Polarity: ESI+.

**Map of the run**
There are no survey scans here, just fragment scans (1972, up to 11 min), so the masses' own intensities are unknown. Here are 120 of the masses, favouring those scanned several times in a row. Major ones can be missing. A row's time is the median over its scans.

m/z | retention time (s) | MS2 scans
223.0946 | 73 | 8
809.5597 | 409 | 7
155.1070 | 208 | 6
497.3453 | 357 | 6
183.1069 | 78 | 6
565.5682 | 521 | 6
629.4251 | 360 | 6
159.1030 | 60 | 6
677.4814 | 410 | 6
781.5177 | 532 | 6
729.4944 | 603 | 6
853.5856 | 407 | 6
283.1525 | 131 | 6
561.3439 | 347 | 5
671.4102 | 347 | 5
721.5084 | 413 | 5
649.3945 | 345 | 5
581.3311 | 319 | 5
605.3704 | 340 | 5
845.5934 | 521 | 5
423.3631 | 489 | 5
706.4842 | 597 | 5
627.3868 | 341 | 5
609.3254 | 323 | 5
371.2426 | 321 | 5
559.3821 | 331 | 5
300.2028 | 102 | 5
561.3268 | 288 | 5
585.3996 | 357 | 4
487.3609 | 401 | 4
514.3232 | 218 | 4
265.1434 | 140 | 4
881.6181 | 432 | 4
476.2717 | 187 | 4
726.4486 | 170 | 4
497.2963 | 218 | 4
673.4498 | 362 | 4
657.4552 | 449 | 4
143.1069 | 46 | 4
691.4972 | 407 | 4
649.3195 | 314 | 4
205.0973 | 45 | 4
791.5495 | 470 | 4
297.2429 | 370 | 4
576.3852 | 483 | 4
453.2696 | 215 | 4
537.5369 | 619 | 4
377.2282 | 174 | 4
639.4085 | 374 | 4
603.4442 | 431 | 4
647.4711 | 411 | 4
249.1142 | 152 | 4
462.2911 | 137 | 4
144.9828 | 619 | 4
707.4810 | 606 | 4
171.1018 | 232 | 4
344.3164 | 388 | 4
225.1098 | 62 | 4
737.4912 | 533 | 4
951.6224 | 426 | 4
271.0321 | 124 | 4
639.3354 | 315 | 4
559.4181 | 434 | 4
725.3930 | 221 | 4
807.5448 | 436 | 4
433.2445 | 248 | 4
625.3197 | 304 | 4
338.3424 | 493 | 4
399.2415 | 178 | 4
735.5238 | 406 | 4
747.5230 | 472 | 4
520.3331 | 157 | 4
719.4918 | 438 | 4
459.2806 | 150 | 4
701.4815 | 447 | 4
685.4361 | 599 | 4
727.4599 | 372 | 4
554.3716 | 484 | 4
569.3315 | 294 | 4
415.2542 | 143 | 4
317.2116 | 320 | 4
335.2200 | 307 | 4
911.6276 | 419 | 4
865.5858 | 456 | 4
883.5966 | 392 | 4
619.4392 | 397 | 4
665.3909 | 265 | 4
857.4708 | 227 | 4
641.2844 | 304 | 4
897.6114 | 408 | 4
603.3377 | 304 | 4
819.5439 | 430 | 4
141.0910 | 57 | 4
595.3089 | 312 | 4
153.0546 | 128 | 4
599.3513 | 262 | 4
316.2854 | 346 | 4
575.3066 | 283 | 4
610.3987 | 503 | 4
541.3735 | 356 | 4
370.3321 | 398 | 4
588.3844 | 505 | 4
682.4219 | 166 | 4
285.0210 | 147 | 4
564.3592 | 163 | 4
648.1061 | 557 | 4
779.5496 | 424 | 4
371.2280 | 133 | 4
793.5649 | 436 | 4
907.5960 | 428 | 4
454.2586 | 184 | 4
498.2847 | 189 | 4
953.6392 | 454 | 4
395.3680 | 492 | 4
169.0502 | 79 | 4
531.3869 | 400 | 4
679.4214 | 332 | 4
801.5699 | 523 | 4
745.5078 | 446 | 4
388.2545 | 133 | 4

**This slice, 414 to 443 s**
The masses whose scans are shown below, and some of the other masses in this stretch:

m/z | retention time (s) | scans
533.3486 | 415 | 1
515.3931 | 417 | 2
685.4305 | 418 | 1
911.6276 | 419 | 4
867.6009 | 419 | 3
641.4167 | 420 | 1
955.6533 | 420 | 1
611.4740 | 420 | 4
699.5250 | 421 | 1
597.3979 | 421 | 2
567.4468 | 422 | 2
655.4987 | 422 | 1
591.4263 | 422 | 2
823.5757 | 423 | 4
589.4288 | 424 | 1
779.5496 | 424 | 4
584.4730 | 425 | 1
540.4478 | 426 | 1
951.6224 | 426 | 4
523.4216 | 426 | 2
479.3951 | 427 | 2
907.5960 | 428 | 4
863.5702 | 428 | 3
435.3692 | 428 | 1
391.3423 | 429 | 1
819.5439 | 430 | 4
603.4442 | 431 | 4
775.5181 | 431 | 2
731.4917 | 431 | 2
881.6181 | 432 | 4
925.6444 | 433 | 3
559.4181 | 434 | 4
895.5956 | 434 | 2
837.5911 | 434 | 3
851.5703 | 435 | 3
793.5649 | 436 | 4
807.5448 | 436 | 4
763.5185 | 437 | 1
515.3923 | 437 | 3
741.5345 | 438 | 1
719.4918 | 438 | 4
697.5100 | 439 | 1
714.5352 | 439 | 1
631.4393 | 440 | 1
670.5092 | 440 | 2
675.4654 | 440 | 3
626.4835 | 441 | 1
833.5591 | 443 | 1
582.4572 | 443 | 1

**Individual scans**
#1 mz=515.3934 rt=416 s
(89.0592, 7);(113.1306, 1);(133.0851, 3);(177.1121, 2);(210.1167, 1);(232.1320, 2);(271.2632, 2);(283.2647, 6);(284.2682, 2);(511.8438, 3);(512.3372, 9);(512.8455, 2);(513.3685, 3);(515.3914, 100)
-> Low-mass fragments fit 89.0592 C4H9O2+. Often a marker: 89.0592 (polyethylene glycol unit); isomers are possible. No formula scored well. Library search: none.

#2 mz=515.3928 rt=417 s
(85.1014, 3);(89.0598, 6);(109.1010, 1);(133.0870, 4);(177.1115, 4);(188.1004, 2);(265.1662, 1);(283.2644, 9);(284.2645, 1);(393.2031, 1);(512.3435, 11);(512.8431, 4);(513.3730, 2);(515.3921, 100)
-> Low-mass fragments fit 109.1010 C8H13+, 89.0598 C4H9O2+, 85.1014 C6H13+. Often a marker: 89.0598 (polyethylene glycol unit); isomers are possible. No formula scored well. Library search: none.

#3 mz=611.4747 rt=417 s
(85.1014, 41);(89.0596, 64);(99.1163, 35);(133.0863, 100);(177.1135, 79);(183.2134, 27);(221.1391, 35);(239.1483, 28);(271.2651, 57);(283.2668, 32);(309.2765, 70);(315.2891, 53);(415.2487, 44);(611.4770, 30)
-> Best ion formula, uncertain: C32H67O10+. This ion alone may not settle the call.

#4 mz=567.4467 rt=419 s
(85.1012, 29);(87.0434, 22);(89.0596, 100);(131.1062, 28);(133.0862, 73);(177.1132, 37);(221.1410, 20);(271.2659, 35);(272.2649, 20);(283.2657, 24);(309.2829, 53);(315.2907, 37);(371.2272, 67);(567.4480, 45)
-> C30H63O9+; most likely C30H62O9 as [M+H]+. No structure assigned. This scan alone may not settle the call.
Peaks:
- 85.1012 C6H13+
- 87.0434 C4H7O2+
- 89.0596 C4H9O2+
- 131.1062 C7H15O2+
- 371.2272 C16H35O9+
- 567.4480 C30H63O9+ (precursor)
Candidates for C30H62O9 [M+H]+, with the chance of each:
- 0.32 CCCCCCCCCCCCCCOCCOCCOCCOCCOCCOCCOCCOCCO
- 0.68 other

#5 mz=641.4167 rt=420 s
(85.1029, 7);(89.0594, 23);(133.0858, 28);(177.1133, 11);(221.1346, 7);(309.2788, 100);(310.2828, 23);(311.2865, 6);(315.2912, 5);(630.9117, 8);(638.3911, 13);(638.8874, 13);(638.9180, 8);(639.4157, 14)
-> Low-mass fragments fit 89.0594 C4H9O2+. Often a marker: 89.0594 (polyethylene glycol unit); isomers are possible. No formula scored well. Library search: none.

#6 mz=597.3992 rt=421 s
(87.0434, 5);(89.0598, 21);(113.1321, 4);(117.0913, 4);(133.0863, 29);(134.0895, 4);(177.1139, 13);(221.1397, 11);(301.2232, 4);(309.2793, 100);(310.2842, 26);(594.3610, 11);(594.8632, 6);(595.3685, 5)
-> Best ion formula, uncertain: C29H53N6O7+. This spectrum alone may not be enough to confirm it.
Peaks:
- 87.0434 C4H7O2+
- 113.1321 C8H17+
- 309.2793 C20H37O2+

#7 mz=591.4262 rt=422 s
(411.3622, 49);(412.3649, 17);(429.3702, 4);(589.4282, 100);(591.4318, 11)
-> C35H59O7+; most likely C35H58O7 as [M+H]+. No structure assigned. Much of the strong signal is not assigned to this ion.

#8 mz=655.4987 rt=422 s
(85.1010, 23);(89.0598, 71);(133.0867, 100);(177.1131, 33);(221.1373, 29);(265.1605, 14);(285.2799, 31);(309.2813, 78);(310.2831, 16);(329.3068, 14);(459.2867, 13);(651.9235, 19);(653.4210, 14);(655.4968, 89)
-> Composition C34H71O11+; not identified further. This scan alone may not settle the call.

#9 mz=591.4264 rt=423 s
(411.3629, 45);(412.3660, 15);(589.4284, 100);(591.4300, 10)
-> C35H59O7+; most likely C35H58O7 as [M+H]+. No structure assigned. Much of the strong signal is not assigned to this ion.

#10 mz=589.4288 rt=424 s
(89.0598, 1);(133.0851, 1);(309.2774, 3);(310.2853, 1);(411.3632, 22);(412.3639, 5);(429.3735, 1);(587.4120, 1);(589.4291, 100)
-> Elutes with scan 4, and together they fit one molecule, C30H62O9, as [M+H]+ there and [M+Na]+ here. That would make the ion C30H62NaO9+.

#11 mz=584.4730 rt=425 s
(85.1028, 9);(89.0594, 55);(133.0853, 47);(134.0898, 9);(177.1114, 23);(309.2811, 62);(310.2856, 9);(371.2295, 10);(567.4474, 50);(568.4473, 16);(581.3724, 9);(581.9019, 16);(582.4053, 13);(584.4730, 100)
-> Appears at about the same time as scan 4, and the two masses fit one molecule, C30H62O9, as [M+H]+ there and [M+NH4]+ here. So this ion is probably C30H66NO9+.

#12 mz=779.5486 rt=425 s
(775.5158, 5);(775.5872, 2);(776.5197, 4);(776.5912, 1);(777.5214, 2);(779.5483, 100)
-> Best ion formula, uncertain: C39H80NaO13+. This ion alone may not settle the call.

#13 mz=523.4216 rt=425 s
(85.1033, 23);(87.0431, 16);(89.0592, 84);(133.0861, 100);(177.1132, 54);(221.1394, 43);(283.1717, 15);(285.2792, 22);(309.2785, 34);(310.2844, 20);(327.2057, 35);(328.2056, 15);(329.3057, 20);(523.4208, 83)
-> Best ion formula, uncertain: C28H59O8+. This scan alone may not settle the call.

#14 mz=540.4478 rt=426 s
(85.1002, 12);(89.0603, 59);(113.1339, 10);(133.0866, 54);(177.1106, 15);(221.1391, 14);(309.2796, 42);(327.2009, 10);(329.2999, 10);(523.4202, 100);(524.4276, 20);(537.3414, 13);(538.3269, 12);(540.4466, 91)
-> Best ion formula, uncertain: C28H62NO8+. This scan alone may not settle the call.
Peaks:
- 85.1002 C6H13+
- 327.2009 C14H31O8+
- 523.4202 C28H59O8+ (NH3 lost)
- 540.4466 C28H62NO8+ (precursor)
Candidates for C28H58O8 [M+NH4]+, with the chance of each:
- 0.24 CCCCCCCCCCCCCCOCCOCCOCCOCCOCCOCCOCCO
- 0.76 other

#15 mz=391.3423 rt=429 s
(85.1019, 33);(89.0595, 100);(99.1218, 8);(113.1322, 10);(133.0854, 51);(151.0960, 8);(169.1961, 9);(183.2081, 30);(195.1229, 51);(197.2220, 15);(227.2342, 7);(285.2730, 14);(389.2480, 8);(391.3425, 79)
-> C22H47O5+; most likely C22H46O5 as [M+H]+. No structure assigned.
Peaks:
- 85.1019 C6H13+
- 113.1322 C8H17+
- 151.0960 C6H15O4+
- 195.1229 C8H19O5+
- 391.3425 C22H47O5+ (precursor)
Candidates for C22H46O5 [M+H]+, with the chance of each:
- 0.38 2-[2-[2-(2-tetradecoxyethoxy)ethoxy]ethoxy]ethanol, CCCCCCCCCCCCCCOCCOCCOCCOCCO
- 0.08 2-[2-[2-(2-tetradecan-6-yloxyethoxy)ethoxy]ethoxy]ethanol, CCCCCCCCC(CCCCC)OCCOCCOCCOCCO
- 0.06 2-[2-[2-(2-tetradecan-7-yloxyethoxy)ethoxy]ethoxy]ethanol, CCCCCCCC(CCCCCC)OCCOCCOCCOCCO
- 0.04 1-[2-[2-(2-hydroxyethoxy)ethoxy]ethoxy]hexadecan-2-ol, CCCCCCCCCCCCCCC(O)COCCOCCOCCO
- 0.04 1-[2-[2-[2-(2-hexoxyethoxy)ethoxy]ethoxy]ethoxy]octane, CCCCCCCCOCCOCCOCCOCCOCCCCCC
- 0.40 other

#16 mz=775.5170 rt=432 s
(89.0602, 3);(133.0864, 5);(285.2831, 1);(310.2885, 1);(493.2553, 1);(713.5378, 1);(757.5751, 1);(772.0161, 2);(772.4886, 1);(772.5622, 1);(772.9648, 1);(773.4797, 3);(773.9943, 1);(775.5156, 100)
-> Low-mass fragments fit 89.0602 C4H9O2+. Often a marker: 89.0602 (polyethylene glycol unit); isomers are possible. No formula scored well. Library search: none.

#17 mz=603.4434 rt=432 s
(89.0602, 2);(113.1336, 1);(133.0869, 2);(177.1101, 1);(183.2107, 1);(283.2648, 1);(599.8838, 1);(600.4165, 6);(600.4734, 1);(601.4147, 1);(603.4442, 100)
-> Best ion formula, uncertain: C31H64NaO9+. This ion alone may not settle the call.

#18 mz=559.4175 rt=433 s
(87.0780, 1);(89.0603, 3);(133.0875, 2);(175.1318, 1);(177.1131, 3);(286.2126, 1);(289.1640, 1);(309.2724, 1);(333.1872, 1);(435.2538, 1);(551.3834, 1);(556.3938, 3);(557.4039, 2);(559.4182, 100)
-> Best ion formula, uncertain: C29H60NaO8+. This scan alone may not settle the call.

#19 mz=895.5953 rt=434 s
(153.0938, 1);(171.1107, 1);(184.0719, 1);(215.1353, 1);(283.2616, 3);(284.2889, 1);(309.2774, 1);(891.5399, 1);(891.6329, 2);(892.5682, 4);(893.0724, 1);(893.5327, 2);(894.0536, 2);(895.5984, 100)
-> Best ion formula, uncertain: C44H88NaO16+. This ion alone may not settle the call.

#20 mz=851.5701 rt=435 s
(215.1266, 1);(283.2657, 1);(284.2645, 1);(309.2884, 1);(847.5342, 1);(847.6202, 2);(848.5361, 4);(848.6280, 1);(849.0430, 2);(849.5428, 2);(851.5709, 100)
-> Best ion formula, uncertain: C42H84NaO15+. This ion alone may not settle the call.

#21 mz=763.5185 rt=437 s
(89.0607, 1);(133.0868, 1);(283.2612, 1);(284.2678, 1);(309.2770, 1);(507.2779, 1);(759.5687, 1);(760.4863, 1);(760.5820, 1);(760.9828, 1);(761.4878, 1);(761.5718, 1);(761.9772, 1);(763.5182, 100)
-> Best ion formula, uncertain: C38H76NaO13+.

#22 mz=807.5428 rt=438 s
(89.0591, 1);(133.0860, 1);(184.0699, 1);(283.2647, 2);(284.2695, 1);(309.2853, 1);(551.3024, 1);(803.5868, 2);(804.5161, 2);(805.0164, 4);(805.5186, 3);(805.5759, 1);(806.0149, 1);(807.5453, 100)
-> Low-mass fragments fit 89.0591 C4H9O2+. Often a marker: 89.0591 (polyethylene glycol unit); isomers are possible. No formula scored well. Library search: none.

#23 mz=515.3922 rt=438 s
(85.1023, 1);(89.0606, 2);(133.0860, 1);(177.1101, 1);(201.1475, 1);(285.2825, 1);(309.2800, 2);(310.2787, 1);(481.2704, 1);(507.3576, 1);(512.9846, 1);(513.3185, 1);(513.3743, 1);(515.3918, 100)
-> Best ion formula, uncertain: C27H56NaO7+. This scan alone may not settle the call.

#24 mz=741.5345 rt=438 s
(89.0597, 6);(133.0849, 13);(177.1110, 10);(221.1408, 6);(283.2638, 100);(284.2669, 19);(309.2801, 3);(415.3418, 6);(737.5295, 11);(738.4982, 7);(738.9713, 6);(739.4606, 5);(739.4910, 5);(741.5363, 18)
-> Tentatively CCCCCCCCCCCCCCCC(=O)OCCOCCOCCOCCOCCOCCOCCOCCOCCOCCOCCO or a related isomer (C38H76O13, [M+H]+).
Peaks:
- 89.0597 C4H9O2+
- 177.1110 C8H17O4+
- 283.2638 C18H35O2+
- 415.3418 C24H47O5+
- 741.5363 C38H77O13+ (precursor)

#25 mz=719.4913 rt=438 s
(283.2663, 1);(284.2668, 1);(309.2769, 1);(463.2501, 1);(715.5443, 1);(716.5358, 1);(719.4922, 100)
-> Best ion formula, uncertain: C36H72NaO12+. This scan alone may not settle the call.

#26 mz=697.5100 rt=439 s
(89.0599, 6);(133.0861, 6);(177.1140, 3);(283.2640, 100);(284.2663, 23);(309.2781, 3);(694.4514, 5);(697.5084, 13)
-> Best ion formula, uncertain: C36H73O12+. This ion alone may not settle the call.
Peaks:
- 89.0599 C4H9O2+
- 283.2640 C18H35O2+
- 697.5084 C36H73O12+ (precursor)

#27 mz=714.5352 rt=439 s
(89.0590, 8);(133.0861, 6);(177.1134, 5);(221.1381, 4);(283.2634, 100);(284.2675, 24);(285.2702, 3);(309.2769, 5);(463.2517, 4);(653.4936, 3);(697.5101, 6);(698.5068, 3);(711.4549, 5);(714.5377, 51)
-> [M+NH4]+ of C36H72O12; probably CCCCCCCCCCCCCCCC(=O)OCCOCCOCCOCCOCCOCCOCCOCCOCCOCCO or a near isomer. Likely class: Fatty Acyls.
Peaks:
- 89.0590 C4H9O2+
- 283.2634 C18H35O2+
- 309.2769 C20H37O2+
- 697.5101 C36H73O12+ (NH3 lost)
- 714.5377 C36H76NO12+ (precursor)

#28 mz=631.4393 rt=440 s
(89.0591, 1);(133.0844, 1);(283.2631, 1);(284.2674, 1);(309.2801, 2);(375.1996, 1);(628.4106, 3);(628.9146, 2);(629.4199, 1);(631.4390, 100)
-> C32H64NaO10+; most likely C32H64O10 as [M+Na]+. No structure assigned.

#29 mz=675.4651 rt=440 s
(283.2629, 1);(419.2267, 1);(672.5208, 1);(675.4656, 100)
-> Best ion formula, uncertain: C34H68NaO11+. This scan alone may not settle the call.

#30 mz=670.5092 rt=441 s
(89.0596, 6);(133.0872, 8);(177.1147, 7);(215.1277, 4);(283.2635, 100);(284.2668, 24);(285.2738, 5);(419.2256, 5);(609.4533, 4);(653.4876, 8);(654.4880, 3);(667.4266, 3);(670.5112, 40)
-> Best ion formula, uncertain: C34H72NO11+. This ion alone may not settle the call.
Peaks:
- 89.0596 C4H9O2+
- 283.2635 C18H35O2+
- 609.4533 C32H65O10+ (C2H7NO lost)
- 670.5112 C34H72NO11+ (precursor)

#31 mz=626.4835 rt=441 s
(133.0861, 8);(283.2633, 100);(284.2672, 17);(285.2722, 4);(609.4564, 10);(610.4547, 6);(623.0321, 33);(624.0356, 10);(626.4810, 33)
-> Comes out with scan 28, and the two masses fit one molecule, C32H64O10, as [M+Na]+ there and [M+NH4]+ here. Tentatively CCCCCCCCCCCCCCCC(=O)OCCOCCOCCOCCOCCOCCOCCOCCO or a related isomer (C32H64O10, [M+NH4]+). Likely class: Fatty Acyls.
Peaks:
- 283.2633 C18H35O2+
- 609.4564 C32H65O10+ (NH3 lost)
- 626.4810 C32H68NO10+ (precursor)

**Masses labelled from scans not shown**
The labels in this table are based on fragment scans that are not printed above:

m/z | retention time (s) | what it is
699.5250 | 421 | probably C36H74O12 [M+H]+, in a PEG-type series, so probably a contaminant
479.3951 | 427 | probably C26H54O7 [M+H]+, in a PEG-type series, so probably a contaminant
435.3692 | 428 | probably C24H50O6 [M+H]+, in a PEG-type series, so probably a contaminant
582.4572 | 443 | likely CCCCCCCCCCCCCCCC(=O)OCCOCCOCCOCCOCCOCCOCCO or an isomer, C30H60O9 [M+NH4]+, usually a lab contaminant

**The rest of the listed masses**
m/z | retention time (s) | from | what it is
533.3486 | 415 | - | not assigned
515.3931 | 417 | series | probably an ethoxylated polymer, in a series 44.026 Da apart in neutral mass
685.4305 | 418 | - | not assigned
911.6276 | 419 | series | probably an ethoxylated polymer, in a series 44.026 Da apart in neutral mass
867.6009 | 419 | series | probably an ethoxylated polymer, in a series 44.026 Da apart in neutral mass
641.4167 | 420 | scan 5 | not assigned
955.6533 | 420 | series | probably an ethoxylated polymer, in a series 44.026 Da apart in neutral mass
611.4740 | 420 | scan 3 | tentatively C32H67O10+, in a PEG-type series, so probably a contaminant
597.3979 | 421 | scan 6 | tentatively C29H53N6O7+
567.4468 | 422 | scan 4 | probably C30H62O9 [M+H]+, in a PEG-type series, so probably a contaminant
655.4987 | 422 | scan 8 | probably C34H71O11+, in a PEG-type series, so probably a contaminant
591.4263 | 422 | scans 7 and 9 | probably C35H58O7 [M+H]+ (the spectrum may be mixed)
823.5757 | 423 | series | probably an ethoxylated polymer, in a series 44.026 Da apart in neutral mass
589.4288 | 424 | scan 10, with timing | probably [M+Na]+ of the molecule that gives 567.4468 (C30H62O9), in a PEG-type series, so probably a contaminant
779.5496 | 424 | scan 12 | tentatively C39H80NaO13+, in a PEG-type series, so probably a contaminant
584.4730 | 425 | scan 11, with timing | probably [M+NH4]+ of the molecule that gives 567.4468 (C30H62O9), in a PEG-type series, so probably a contaminant
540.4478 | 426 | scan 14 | tentatively C28H62NO8+
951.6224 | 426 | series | probably an ethoxylated polymer, in a series 44.026 Da apart in neutral mass
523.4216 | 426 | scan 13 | tentatively C28H59O8+, in a PEG-type series, so probably a contaminant
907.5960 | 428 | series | probably an ethoxylated polymer, in a series 44.026 Da apart in neutral mass
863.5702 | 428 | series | probably an ethoxylated polymer, in a series 44.026 Da apart in neutral mass
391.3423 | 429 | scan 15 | probably C22H46O5 [M+H]+, in a PEG-type series, so probably a contaminant
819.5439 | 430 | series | probably an ethoxylated polymer, in a series 44.026 Da apart in neutral mass
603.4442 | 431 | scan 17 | tentatively C31H64NaO9+, in a PEG-type series, so probably a contaminant
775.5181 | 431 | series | probably an ethoxylated polymer, in a series 44.026 Da apart in neutral mass
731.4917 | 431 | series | probably an ethoxylated polymer, in a series 44.026 Da apart in neutral mass
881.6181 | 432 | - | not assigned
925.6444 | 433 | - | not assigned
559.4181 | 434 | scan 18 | tentatively C29H60NaO8+, in a PEG-type series, so probably a contaminant
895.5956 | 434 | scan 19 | tentatively C44H88NaO16+, in a PEG-type series, so probably a contaminant
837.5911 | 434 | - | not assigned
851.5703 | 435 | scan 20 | tentatively C42H84NaO15+, in a PEG-type series, so probably a contaminant
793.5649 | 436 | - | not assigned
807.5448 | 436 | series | probably an ethoxylated polymer, in a series 44.026 Da apart in neutral mass
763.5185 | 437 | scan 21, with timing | probably [M+Na]+ of the molecule that gives 741.5345 (C38H76O13), usually a lab contaminant
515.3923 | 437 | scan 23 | tentatively C27H56NaO7+, in a PEG-type series, so probably a contaminant
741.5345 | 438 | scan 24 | tentatively CCCCCCCCCCCCCCCC(=O)OCCOCCOCCOCCOCCOCCOCCOCCOCCOCCOCCO or an isomer, C38H76O13 [M+H]+, usually a lab contaminant
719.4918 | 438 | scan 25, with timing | probably [M+Na]+ of the molecule that gives 714.5352 (C36H72O12), usually a lab contaminant
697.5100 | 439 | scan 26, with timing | probably [M+H]+ of the molecule that gives 714.5352 (C36H72O12), usually a lab contaminant
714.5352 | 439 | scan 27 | likely CCCCCCCCCCCCCCCC(=O)OCCOCCOCCOCCOCCOCCOCCOCCOCCOCCO or an isomer, C36H72O12 [M+NH4]+, usually a lab contaminant
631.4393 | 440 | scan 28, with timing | probably [M+Na]+ of the molecule that gives 626.4835 (C32H64O10), usually a lab contaminant
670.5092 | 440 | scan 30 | tentatively C34H72NO11+
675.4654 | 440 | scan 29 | tentatively C34H68NaO11+, in a PEG-type series, so probably a contaminant
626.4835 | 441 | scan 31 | tentatively CCCCCCCCCCCCCCCC(=O)OCCOCCOCCOCCOCCOCCOCCOCCO or an isomer, C32H64O10 [M+NH4]+, usually a lab contaminant
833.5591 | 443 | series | probably an ethoxylated polymer, in a series 44.026 Da apart in neutral mass

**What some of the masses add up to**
- At 422 s, 3 masses probably come from one molecule, C30H62O9, in a PEG-type series, so probably a contaminant: 567.4468 [M+H]+, 589.4288 [M+Na]+ and 584.4730 [M+NH4]+.
- At 438 s, 2 masses probably come from one molecule, tentatively CCCCCCCCCCCCCCCC(=O)OCCOCCOCCOCCOCCOCCOCCOCCOCCOCCOCCO or an isomer (C38H76O13), usually a lab contaminant: 741.5345 [M+H]+ and 763.5185 [M+Na]+.
- At 439 s, 3 masses probably come from one molecule, likely CCCCCCCCCCCCCCCC(=O)OCCOCCOCCOCCOCCOCCOCCOCCOCCOCCO or an isomer (C36H72O12), usually a lab contaminant: 714.5352 [M+NH4]+, 697.5100 [M+H]+ and 719.4918 [M+Na]+.
- At 441 s, 2 masses probably come from one molecule, tentatively CCCCCCCCCCCCCCCC(=O)OCCOCCOCCOCCOCCOCCOCCOCCO or an isomer (C32H64O10), usually a lab contaminant: 626.4835 [M+NH4]+ and 631.4393 [M+Na]+.